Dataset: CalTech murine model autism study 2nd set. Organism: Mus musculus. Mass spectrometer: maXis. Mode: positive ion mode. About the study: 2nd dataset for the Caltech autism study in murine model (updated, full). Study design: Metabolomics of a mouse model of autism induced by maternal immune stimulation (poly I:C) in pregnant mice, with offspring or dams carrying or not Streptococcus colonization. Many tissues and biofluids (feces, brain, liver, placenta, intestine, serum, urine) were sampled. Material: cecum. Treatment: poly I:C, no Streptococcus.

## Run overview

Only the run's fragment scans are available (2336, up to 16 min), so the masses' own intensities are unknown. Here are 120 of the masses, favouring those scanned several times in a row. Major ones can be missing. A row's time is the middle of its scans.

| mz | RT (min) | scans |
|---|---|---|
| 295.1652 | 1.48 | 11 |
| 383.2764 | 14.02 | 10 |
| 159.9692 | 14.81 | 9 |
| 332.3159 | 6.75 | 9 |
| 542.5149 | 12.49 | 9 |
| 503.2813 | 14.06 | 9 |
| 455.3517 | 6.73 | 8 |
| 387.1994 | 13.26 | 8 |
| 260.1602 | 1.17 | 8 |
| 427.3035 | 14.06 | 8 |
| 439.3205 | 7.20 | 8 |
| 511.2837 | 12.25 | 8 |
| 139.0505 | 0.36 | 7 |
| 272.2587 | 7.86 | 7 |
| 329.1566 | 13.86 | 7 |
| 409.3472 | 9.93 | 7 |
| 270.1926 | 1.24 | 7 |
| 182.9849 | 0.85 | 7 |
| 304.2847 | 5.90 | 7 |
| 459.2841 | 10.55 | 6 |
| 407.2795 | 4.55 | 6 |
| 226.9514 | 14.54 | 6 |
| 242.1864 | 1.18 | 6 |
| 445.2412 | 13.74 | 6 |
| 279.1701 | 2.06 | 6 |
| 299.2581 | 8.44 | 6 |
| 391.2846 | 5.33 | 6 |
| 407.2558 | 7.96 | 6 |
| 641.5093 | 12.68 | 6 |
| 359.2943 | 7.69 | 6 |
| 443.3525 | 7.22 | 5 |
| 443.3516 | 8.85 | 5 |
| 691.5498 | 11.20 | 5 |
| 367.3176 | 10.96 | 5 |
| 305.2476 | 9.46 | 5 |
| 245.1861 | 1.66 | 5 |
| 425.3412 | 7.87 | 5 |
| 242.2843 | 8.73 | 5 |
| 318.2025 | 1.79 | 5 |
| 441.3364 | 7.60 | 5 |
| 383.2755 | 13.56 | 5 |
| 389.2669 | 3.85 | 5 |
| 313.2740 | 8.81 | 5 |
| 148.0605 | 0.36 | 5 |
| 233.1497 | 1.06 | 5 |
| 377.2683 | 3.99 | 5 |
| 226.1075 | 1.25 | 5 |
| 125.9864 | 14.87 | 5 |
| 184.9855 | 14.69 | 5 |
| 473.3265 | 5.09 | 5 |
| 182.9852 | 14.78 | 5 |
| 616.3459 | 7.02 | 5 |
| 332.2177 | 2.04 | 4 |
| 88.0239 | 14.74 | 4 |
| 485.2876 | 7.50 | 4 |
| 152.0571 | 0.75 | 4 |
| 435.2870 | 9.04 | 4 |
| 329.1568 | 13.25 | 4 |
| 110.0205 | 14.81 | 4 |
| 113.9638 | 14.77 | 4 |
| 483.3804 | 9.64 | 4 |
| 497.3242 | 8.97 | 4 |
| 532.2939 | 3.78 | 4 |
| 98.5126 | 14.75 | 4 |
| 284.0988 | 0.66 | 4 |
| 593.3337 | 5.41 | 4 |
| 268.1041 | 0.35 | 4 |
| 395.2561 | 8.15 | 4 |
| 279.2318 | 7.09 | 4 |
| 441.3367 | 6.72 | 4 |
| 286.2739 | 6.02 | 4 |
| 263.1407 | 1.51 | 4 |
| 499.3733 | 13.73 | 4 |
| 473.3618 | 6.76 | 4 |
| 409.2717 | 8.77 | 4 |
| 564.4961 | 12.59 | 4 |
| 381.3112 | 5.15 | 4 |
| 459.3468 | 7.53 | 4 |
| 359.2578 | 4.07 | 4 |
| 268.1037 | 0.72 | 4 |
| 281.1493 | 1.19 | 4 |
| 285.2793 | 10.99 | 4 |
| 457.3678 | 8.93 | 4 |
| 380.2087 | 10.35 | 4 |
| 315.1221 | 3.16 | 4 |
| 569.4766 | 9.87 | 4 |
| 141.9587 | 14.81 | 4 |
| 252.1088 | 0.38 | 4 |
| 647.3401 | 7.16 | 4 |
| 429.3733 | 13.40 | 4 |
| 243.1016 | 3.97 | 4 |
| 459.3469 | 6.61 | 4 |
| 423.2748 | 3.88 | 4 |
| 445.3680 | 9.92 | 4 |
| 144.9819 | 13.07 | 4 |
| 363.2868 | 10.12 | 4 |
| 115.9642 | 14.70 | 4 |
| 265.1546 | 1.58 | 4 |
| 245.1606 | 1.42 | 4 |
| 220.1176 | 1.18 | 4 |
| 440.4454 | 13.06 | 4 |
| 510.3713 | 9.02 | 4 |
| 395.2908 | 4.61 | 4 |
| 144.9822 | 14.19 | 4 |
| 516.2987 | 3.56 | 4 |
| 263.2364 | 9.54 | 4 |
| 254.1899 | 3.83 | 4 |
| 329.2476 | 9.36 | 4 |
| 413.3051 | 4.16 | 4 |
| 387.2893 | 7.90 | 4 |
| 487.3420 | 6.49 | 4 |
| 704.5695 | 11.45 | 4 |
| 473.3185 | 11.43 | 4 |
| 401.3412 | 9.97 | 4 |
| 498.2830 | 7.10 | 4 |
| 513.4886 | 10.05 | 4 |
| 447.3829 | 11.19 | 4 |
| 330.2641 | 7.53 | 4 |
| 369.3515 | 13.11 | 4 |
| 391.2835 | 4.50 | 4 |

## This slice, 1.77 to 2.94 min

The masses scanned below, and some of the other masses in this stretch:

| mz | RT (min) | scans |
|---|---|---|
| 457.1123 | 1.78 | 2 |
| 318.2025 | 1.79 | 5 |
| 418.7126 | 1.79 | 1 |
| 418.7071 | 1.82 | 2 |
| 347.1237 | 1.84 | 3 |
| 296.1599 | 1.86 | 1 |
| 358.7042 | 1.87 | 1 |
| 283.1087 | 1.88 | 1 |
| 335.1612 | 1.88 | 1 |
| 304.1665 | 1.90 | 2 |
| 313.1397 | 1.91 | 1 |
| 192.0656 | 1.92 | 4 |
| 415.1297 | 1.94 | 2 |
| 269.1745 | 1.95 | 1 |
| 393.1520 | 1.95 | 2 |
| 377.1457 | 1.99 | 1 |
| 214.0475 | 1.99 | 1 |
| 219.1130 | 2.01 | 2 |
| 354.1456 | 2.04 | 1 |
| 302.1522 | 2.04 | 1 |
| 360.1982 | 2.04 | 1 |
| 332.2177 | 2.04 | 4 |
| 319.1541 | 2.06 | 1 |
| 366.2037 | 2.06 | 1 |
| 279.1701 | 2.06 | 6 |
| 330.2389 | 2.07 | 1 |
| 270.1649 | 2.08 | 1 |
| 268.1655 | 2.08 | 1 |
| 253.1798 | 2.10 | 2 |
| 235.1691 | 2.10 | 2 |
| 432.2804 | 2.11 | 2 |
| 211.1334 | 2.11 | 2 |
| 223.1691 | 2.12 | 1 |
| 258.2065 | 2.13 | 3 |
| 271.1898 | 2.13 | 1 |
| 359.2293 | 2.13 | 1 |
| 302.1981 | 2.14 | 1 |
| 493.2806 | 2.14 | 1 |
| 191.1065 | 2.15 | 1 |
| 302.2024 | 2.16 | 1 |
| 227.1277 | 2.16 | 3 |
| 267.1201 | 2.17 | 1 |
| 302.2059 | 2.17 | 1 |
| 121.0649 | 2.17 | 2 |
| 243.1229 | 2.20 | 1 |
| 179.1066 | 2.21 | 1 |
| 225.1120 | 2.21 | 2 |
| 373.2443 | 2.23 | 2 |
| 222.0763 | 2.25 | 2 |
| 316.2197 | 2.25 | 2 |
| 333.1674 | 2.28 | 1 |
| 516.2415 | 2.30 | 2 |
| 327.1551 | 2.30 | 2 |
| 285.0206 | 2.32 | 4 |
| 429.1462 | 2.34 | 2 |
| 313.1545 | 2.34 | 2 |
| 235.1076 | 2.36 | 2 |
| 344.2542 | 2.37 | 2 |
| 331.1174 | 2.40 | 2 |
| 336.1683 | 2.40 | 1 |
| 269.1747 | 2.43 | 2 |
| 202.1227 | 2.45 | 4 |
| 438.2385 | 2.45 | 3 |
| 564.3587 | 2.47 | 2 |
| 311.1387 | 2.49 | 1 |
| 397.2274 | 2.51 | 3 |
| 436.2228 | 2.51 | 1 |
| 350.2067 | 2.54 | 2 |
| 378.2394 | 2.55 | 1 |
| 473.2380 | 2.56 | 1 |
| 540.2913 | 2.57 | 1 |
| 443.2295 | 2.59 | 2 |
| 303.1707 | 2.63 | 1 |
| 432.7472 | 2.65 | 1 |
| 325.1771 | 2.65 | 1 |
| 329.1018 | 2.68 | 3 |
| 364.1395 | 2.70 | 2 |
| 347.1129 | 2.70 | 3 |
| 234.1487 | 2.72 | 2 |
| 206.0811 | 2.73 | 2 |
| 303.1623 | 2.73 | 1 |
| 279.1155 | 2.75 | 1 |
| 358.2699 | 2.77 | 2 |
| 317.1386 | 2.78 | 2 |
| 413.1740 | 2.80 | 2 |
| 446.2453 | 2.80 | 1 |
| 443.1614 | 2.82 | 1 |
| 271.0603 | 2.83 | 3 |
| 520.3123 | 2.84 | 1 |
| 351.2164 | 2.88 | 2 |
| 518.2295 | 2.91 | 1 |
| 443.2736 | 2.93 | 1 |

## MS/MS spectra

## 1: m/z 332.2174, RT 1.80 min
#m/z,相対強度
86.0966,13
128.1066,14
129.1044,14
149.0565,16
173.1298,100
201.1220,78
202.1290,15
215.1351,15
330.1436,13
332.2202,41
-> Composition C15H30N3O5+; not identified further. This scan alone may not settle the call.

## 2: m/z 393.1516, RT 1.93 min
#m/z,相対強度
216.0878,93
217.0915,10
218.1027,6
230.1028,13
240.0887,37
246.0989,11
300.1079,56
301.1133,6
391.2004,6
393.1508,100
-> [M+H]+ of C16H20N6O6; best candidate, uncertain: COC(=O)NC(C(=O)OC)C(O)Cc1c(C)nc2n(C)c3nc[nH]c3c(=O)n12. Estimated probability 0.65. Class: Carboxylic acids and derivatives.
Peak assignments: 393.1508: C16H21N6O6+ (precursor) | 246.0989: C11H12N5O2+ | 240.0887: C12H10N5O+ | 216.0878: C10H10N5O+
Ranked candidates for C16H20N6O6 [M+H]+: COC(=O)NC(C(=O)OC)C(O)Cc1c(C)nc2n(C)c3nc[nH]c3c(=O)n12 (0.65) | COC(=O)NC(CC(O)c1c(C)nc2n(C)c3nc[nH]c3c(=O)n12)C(=O)OC (in silico) (0.03) | not listed (0.32)

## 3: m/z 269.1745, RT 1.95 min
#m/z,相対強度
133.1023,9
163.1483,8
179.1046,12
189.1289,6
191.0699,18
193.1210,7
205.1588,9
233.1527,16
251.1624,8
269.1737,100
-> Composition C15H25O4+; not identified further. This scan alone may not settle the call.

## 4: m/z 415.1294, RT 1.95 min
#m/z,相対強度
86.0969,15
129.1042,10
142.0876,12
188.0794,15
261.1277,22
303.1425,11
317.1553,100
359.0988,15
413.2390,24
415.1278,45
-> Composition C14H28N2O8PS+; not identified further. This scan alone may not settle the call.

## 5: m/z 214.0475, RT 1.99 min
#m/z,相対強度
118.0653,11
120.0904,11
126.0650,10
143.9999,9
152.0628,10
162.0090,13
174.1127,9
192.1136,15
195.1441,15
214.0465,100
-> Composition C10H9NNaO3+; not identified further. Another ion of the same compound would help confirm this.

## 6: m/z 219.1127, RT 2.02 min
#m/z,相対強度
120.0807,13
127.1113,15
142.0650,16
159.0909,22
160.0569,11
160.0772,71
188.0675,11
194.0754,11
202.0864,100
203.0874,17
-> Ion C12H15N2O2+, likely [M+H]+ of C12H14N2O2; structure open. Estimated probability 0.95.
Peak assignments: 202.0864: C12H12NO2+ loss of NH3 | 159.0909: C10H11N2+ loss of C2H4O2 | 142.0650: C10H8N+ loss of C2H7NO2 | 120.0807: C8H10N+ loss of C4H5NO2
Ranked candidates for C12H14N2O2 [M+H]+: 2-(1H-indol-3-ylmethylamino)propanoic acid, CC(NCc1c[nH]c2ccccc12)C(=O)O (0.42) | not listed (0.58)

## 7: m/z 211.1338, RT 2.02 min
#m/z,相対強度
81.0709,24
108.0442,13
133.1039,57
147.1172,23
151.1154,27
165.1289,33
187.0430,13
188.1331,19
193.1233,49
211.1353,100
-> Mass differences fit H2O to 193.1233, CH2O2 to 165.1289, CH2O2 + H2O to 147.1172. Small ions: 147.1172 C11H15+. No formula scored well. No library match.

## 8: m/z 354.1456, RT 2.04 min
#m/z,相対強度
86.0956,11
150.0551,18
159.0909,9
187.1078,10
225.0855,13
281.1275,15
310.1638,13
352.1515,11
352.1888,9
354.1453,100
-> Best ion formula, uncertain: C19H20N3O4+. This scan alone may not settle the call.

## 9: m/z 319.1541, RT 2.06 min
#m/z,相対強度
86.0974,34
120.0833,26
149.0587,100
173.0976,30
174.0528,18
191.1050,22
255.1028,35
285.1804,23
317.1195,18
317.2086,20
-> Mass differences fit C6H10O4 to 173.0976. No formula scored well. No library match.

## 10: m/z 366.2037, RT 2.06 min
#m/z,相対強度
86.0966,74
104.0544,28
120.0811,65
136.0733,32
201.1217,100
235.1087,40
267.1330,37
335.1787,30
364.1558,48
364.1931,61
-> Small ions: 120.0811 C8H10N+, 86.0966 C5H12N+. No formula scored well. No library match.

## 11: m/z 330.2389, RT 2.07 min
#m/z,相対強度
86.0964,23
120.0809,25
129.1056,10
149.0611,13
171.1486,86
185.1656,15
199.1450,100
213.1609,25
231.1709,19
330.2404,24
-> Ion C16H32N3O4+, likely [M+H]+ of C16H31N3O4; structure open. Estimated probability 0.76.
Peak assignments: 330.2404: C16H32N3O4+ (precursor) | 231.1709: C11H23N2O3+ loss of C5H9NO | 199.1450: C10H19N2O2+ | 185.1656: C10H21N2O+ | 171.1486: C9H19N2O+ | 120.0809: C8H10N+ | 86.0964: C5H12N+

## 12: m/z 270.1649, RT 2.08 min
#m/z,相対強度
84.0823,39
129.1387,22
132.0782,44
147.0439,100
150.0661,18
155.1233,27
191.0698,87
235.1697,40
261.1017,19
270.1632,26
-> Small ions: 129.1387 C7H17N2+. No formula scored well. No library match.

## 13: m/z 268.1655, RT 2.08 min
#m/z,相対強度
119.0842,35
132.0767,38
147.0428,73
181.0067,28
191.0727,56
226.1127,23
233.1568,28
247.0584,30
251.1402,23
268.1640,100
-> Mass differences fit NH3 to 251.1402. No formula scored well. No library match.

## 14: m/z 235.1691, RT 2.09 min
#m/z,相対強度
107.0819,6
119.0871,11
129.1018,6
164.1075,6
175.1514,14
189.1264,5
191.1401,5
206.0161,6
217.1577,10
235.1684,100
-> Mass differences fit H2O to 217.1577, C2H6O to 189.1264. Small ions: 164.1075 C10H14NO+. No formula scored well. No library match.

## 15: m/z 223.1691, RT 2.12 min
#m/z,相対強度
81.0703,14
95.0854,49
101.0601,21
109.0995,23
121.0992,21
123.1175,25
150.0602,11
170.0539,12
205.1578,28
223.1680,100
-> Composition C14H23O2+; not identified further.

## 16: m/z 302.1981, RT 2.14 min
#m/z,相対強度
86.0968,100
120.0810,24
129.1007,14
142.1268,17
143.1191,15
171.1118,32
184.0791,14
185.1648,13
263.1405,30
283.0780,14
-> Small ions: 86.0968 C5H12N+. No formula scored well. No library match.

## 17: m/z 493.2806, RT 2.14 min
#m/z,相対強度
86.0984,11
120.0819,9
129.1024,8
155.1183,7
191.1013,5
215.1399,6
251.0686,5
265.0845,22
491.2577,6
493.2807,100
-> Small ions: 155.1183 C8H15N2O+, 129.1024 C6H13N2O+. No formula scored well. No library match.

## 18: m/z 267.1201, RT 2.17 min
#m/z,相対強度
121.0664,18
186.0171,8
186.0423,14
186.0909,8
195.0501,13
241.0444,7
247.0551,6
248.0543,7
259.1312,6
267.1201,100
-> Composition C12H20NaO5+; not identified further. Another ion of the same compound would help confirm this.

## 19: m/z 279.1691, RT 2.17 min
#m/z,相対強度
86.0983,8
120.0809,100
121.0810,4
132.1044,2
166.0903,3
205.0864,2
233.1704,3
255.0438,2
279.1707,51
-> Ion C15H23N2O3+, likely [M+H]+ of C15H22N2O3; structure open. Estimated probability 0.83. Class: Carboxylic acids and derivatives. This scan alone may not settle the call.
Peak assignments: 279.1707: C15H23N2O3+ (precursor) | 120.0809: C8H10N+

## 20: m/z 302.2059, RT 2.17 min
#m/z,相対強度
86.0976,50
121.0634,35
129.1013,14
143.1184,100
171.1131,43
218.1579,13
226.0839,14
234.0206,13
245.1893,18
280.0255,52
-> Small ions: 171.1131 C8H15N2O2+. No formula scored well. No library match.

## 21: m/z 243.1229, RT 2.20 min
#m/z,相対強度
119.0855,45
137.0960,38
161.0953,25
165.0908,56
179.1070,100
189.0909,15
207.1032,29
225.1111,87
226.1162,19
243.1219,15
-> Ion C12H19O5+, likely [M+H]+ of C12H18O5; structure open. Estimated probability 0.97.
Peak assignments: 243.1219: C12H19O5+ (precursor) | 189.0909: C12H13O2+ loss of 3 H2O | 179.1070: C11H15O2+ loss of CH2O2 + H2O | 165.0908: C10H13O2+ loss of C2H6O3 | 161.0953: C11H13O+ | 137.0960: C9H13O+ | 119.0855: C9H11+
Ranked candidates for C12H18O5 [M+H]+: O=C(O)CCC12CCCCC1(O)OC(=O)CC2 (0.10) | O=C(O)CCC1(CCC(=O)O)CCCCC1=O (0.09) | O=C(O)CCCCC1C(=O)CCC1CC(=O)O (in silico) (0.07) | CC1CCC(CC(=O)O)C(CCC(=O)O)C1=O (0.05) | 3-[3-(2-carboxyethyl)-2-oxocyclohexyl]propanoic acid, O=C(O)CCC1CCCC(CCC(=O)O)C1=O (0.04) | not listed (0.65)

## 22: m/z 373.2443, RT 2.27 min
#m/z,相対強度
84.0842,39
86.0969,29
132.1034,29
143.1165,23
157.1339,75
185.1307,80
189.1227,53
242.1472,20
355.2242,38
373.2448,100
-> Best ion formula, uncertain: C17H33N4O5+.

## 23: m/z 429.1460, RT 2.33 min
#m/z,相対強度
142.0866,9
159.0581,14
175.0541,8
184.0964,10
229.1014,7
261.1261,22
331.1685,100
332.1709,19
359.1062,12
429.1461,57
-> Ion C15H30N2O8PS+, likely [M+H]+ of C15H29N2O8PS; structure open. Estimated probability 0.90. Class: Carboxylic acids and derivatives.
Peak assignments: 429.1461: C15H30N2O8PS+ (precursor) | 331.1685: C15H27N2O4S+ loss of H3PO4 | 184.0964: C9H14NO3+ | 159.0581: C6H11N2OS+ | 142.0866: C7H12NO2+
Ranked candidates for C15H29N2O8PS [M+H]+: butanoyl-4'-phosphopantetheine, CCCC(=O)SCCNC(=O)CCNC(=O)C(O)C(C)(C)COP(=O)(O)O (0.48) | not listed (0.52)

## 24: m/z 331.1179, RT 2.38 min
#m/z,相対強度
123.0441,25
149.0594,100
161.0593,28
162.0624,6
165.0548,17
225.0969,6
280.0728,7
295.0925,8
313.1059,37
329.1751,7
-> Ion C18H19O6+, likely [M+H]+ of C18H18O6; structure open. Estimated probability 0.94. Class: Furanoid lignans.
Peak assignments: 313.1059: C18H17O5+ loss of H2O | 165.0548: C9H9O3+ | 161.0593: C10H9O2+ | 149.0594: C9H9O2+ | 123.0441: C7H7O2+
Ranked candidates for C18H18O6 [M+H]+: 3,4-bis[(3,4-dihydroxyphenyl)methyl]oxolan-2-one, O=C1OCC(Cc2ccc(O)c(O)c2)C1Cc1ccc(O)c(O)c1 (0.13) | O=C1OCC(Cc2cc(O)cc(O)c2)C1Cc1cc(O)cc(O)c1 (in silico) (0.06) | not listed (0.81)

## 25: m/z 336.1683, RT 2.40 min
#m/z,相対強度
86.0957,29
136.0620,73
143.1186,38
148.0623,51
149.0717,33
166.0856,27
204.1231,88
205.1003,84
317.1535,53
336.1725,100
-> Small ions: 143.1186 C7H15N2O+, 136.0620 C5H6N5+. No formula scored well. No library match.

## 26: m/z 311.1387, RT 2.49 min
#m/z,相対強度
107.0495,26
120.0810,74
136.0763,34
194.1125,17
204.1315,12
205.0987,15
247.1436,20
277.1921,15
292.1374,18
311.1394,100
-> Ion C18H19N2O3+, likely [M+H]+ of C18H18N2O3; structure open.

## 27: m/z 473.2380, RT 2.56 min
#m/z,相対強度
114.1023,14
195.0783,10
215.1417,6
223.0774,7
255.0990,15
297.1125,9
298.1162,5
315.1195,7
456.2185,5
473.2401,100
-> Best ion formula, uncertain: C24H33N4O6+. This spectrum alone may not be enough to confirm it. Estimated probability 0.62.
Peak assignments: 473.2401: C24H33N4O6+ (precursor) | 298.1162: C13H18N2O6+• | 297.1125: C18H17O4+ | 215.1417: C13H17N3+• | 195.0783: C12H9N3+• | 114.1023: C5H12N3+
Ranked candidates for C24H32N4O6 [M+H]+: CC(C)C(NC(=O)C1CCCN1C(=O)C(Cc1ccccc1)NC(=O)C1CCC(=O)N1)C(=O)O (in silico) (0.11) | not listed (0.89)

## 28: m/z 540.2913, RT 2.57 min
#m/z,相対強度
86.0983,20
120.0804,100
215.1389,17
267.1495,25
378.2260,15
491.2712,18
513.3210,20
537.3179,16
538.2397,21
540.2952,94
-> Small ions: 120.0804 C8H10N+. No formula scored well. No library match.

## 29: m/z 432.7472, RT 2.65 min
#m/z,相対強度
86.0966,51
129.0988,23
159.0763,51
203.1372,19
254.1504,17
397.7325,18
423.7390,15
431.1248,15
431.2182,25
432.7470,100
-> Small ions: 159.0763 C6H11N2O3+, 86.0966 C5H12N+. No formula scored well. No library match.

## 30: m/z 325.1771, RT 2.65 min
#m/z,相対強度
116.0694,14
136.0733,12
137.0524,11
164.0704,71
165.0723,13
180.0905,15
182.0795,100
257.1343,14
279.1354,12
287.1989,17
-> Mass differences fit C2H6O to 279.1354. No formula scored well. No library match.

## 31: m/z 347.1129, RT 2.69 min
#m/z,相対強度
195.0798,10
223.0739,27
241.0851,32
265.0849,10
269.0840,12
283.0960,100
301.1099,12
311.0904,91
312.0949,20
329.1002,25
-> Ion C18H19O7+, likely [M+H]+ of C18H18O7; structure open. Estimated probability 0.98.
Peak assignments: 311.0904: C18H15O5+ loss of 2 H2O | 283.0960: C17H15O4+ loss of CH2O2 + H2O | 265.0849: C17H13O3+ | 241.0851: C15H13O3+ | 195.0798: C14H11O+

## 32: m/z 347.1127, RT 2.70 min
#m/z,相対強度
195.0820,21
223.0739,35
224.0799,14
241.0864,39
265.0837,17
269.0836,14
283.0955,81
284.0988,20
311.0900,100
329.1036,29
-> Best ion formula, uncertain: C18H19O7+. This scan alone may not settle the call.

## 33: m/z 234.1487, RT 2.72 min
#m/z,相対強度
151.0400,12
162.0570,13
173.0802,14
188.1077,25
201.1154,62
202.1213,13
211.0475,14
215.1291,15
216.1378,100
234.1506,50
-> Composition C14H20NO2+; not identified further. Estimated probability 1.00.
Peak assignments: 234.1506: C14H20NO2+ (precursor) | 216.1378: C14H18NO+ loss of H2O | 201.1154: C13H15NO+• | 188.1077: C12H14NO+ loss of C2H6O

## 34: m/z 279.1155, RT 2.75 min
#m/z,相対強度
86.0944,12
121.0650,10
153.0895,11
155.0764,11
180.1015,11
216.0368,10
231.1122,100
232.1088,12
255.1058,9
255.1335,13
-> Mass differences fit CH4S to 231.1122. Small ions: 121.0650 C8H9O+. Tentative formulas, best first: C14H19N2O2S+, score 0.24. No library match.

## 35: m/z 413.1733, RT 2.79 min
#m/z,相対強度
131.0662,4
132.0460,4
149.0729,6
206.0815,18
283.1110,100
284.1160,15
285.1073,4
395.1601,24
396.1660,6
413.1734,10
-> Ion C19H29N2O6S+, likely [M+H]+ of C19H28N2O6S; structure open. Estimated probability 0.95.
Peak assignments: 413.1734: C19H29N2O6S+ (precursor) | 285.1073: C12H17N2O6+ | 283.1110: C13H19N2O3S+ | 206.0815: C11H12NO3+
Ranked candidates for C19H28N2O6S [M+H]+: CC(C)(CO)C(O)C(=O)NCCC(=O)NCCSC(=O)Cc1ccc(O)cc1 (in silico) (0.19) | not listed (0.81)

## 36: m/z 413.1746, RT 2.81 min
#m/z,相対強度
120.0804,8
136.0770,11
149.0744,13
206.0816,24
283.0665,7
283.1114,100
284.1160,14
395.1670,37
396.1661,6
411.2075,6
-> Ion C19H29N2O6S+, likely [M+H]+ of C19H28N2O6S; structure open. Estimated probability 0.93.
Peak assignments: 283.1114: C13H19N2O3S+ | 206.0816: C11H12NO3+ | 149.0744: C5H13N2OS+ | 120.0804: C8H10N+
Ranked candidates for C19H28N2O6S [M+H]+: CC(C)(CO)C(O)C(=O)NCCC(=O)NCCSC(=O)Cc1ccc(O)cc1 (in silico) (0.19) | not listed (0.81)

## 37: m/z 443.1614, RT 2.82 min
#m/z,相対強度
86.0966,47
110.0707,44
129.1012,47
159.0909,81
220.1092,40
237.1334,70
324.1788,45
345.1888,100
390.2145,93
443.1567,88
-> Small ions: 110.0707 C5H8N3+, 86.0966 C5H12N+. No formula scored well. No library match.

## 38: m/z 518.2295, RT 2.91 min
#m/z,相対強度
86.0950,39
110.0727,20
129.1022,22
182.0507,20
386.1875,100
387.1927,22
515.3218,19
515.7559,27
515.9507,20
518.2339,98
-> Mass differences fit C5H8O4 to 386.1875. Small ions: 129.1022 C6H13N2O+. No formula scored well. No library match.

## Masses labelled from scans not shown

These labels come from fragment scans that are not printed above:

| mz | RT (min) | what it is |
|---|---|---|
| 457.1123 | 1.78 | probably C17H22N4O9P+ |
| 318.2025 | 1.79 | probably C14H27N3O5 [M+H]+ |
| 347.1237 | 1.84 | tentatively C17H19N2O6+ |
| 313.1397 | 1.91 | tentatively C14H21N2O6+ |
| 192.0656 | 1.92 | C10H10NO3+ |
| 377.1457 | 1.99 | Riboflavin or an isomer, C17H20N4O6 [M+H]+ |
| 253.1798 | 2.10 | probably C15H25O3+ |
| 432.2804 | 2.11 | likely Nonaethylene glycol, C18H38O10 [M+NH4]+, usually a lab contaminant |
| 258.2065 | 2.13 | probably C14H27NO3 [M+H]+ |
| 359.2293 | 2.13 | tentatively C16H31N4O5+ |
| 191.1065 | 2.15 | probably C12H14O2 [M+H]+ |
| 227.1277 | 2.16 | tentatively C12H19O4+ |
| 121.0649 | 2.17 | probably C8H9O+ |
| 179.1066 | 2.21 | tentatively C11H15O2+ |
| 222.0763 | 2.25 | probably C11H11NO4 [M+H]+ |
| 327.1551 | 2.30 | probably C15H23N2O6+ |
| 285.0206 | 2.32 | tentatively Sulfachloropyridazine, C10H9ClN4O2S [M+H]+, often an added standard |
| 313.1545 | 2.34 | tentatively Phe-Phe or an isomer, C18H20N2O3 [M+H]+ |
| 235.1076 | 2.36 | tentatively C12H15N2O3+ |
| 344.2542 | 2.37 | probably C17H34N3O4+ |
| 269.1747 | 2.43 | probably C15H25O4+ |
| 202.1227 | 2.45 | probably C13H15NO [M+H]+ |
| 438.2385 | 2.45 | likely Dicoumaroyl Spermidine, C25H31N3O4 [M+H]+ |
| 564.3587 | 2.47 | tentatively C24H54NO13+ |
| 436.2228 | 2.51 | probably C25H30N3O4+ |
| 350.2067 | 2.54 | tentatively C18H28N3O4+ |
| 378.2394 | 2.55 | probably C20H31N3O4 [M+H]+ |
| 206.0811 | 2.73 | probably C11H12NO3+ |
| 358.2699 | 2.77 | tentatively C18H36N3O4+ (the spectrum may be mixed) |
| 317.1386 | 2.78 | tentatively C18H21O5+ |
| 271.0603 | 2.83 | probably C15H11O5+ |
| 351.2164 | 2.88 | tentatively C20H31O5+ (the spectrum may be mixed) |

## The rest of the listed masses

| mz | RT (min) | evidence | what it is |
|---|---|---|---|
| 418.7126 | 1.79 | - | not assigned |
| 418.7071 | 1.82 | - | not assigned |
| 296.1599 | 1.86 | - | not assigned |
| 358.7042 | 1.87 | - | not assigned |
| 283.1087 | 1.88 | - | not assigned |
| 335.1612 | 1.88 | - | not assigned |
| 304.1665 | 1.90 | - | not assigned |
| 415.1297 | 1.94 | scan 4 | probably C14H28N2O8PS+ |
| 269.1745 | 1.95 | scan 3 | probably C15H25O4+ |
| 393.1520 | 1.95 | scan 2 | tentatively COC(=O)NC(C(=O)OC)C(O)Cc1c(C)nc2n(C)c3nc[nH]c3c(=O)n12, C16H20N6O6 [M+H]+ |
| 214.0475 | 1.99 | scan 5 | probably C10H9NNaO3+ |
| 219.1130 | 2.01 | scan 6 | probably C12H14N2O2 [M+H]+ |
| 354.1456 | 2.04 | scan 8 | tentatively C19H20N3O4+ |
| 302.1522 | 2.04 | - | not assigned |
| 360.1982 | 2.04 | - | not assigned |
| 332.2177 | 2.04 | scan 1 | probably C15H30N3O5+ |
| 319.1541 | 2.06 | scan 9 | not assigned |
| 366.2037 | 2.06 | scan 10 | not assigned |
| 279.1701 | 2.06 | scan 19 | probably C15H22N2O3 [M+H]+ |
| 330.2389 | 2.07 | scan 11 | probably C16H31N3O4 [M+H]+ |
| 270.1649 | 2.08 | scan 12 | not assigned |
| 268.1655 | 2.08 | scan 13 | not assigned |
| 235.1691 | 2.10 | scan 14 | not assigned |
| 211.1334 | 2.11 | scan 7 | not assigned |
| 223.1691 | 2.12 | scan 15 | probably C14H23O2+ |
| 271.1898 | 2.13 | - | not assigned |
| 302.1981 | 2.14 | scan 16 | not assigned |
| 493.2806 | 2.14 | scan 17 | not assigned |
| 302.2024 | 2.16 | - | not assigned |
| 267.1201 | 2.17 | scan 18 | probably C12H20NaO5+ |
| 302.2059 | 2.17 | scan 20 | not assigned |
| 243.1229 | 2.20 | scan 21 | probably C12H18O5 [M+H]+ |
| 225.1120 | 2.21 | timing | probably [M+H-H2O]+ of the molecule that gives 243.1229 (C12H18O5) |
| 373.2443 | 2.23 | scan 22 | tentatively C17H33N4O5+ |
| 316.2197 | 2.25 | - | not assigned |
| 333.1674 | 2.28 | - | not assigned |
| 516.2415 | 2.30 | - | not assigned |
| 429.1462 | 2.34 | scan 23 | probably C15H29N2O8PS [M+H]+ |
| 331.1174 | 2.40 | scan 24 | probably C18H18O6 [M+H]+ |
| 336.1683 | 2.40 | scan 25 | not assigned |
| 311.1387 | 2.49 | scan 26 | probably C18H18N2O3 [M+H]+ |
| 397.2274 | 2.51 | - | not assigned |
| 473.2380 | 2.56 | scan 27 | tentatively C24H33N4O6+ |
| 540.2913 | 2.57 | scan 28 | not assigned |
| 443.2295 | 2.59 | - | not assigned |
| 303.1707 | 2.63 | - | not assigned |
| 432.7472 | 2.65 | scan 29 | not assigned |
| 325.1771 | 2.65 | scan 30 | not assigned |
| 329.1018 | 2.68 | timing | probably [M+H-H2O]+ of the molecule that gives 347.1129 (C18H18O7) |
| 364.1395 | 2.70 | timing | probably [M+NH4]+ of the molecule that gives 347.1129 (C18H18O7) |
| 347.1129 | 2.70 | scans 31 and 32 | probably C18H18O7 [M+H]+ |
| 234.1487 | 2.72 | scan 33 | C14H20NO2+ |
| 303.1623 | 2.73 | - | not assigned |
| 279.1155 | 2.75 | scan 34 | not assigned |
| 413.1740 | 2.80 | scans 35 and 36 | probably C19H28N2O6S [M+H]+ |
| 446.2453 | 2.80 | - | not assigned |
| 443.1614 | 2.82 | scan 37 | not assigned |
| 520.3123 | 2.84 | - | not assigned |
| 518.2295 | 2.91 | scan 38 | not assigned |
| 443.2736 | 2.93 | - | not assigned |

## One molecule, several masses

- At 2.20 min, 2 masses probably come from one molecule, C12H18O5: 243.1229 [M+H]+ and 225.1120 [M+H-H2O]+.
- At 2.70 min, 3 masses probably come from one molecule, C18H18O7: 347.1129 [M+H]+, 364.1395 [M+NH4]+ and 329.1018 [M+H-H2O]+.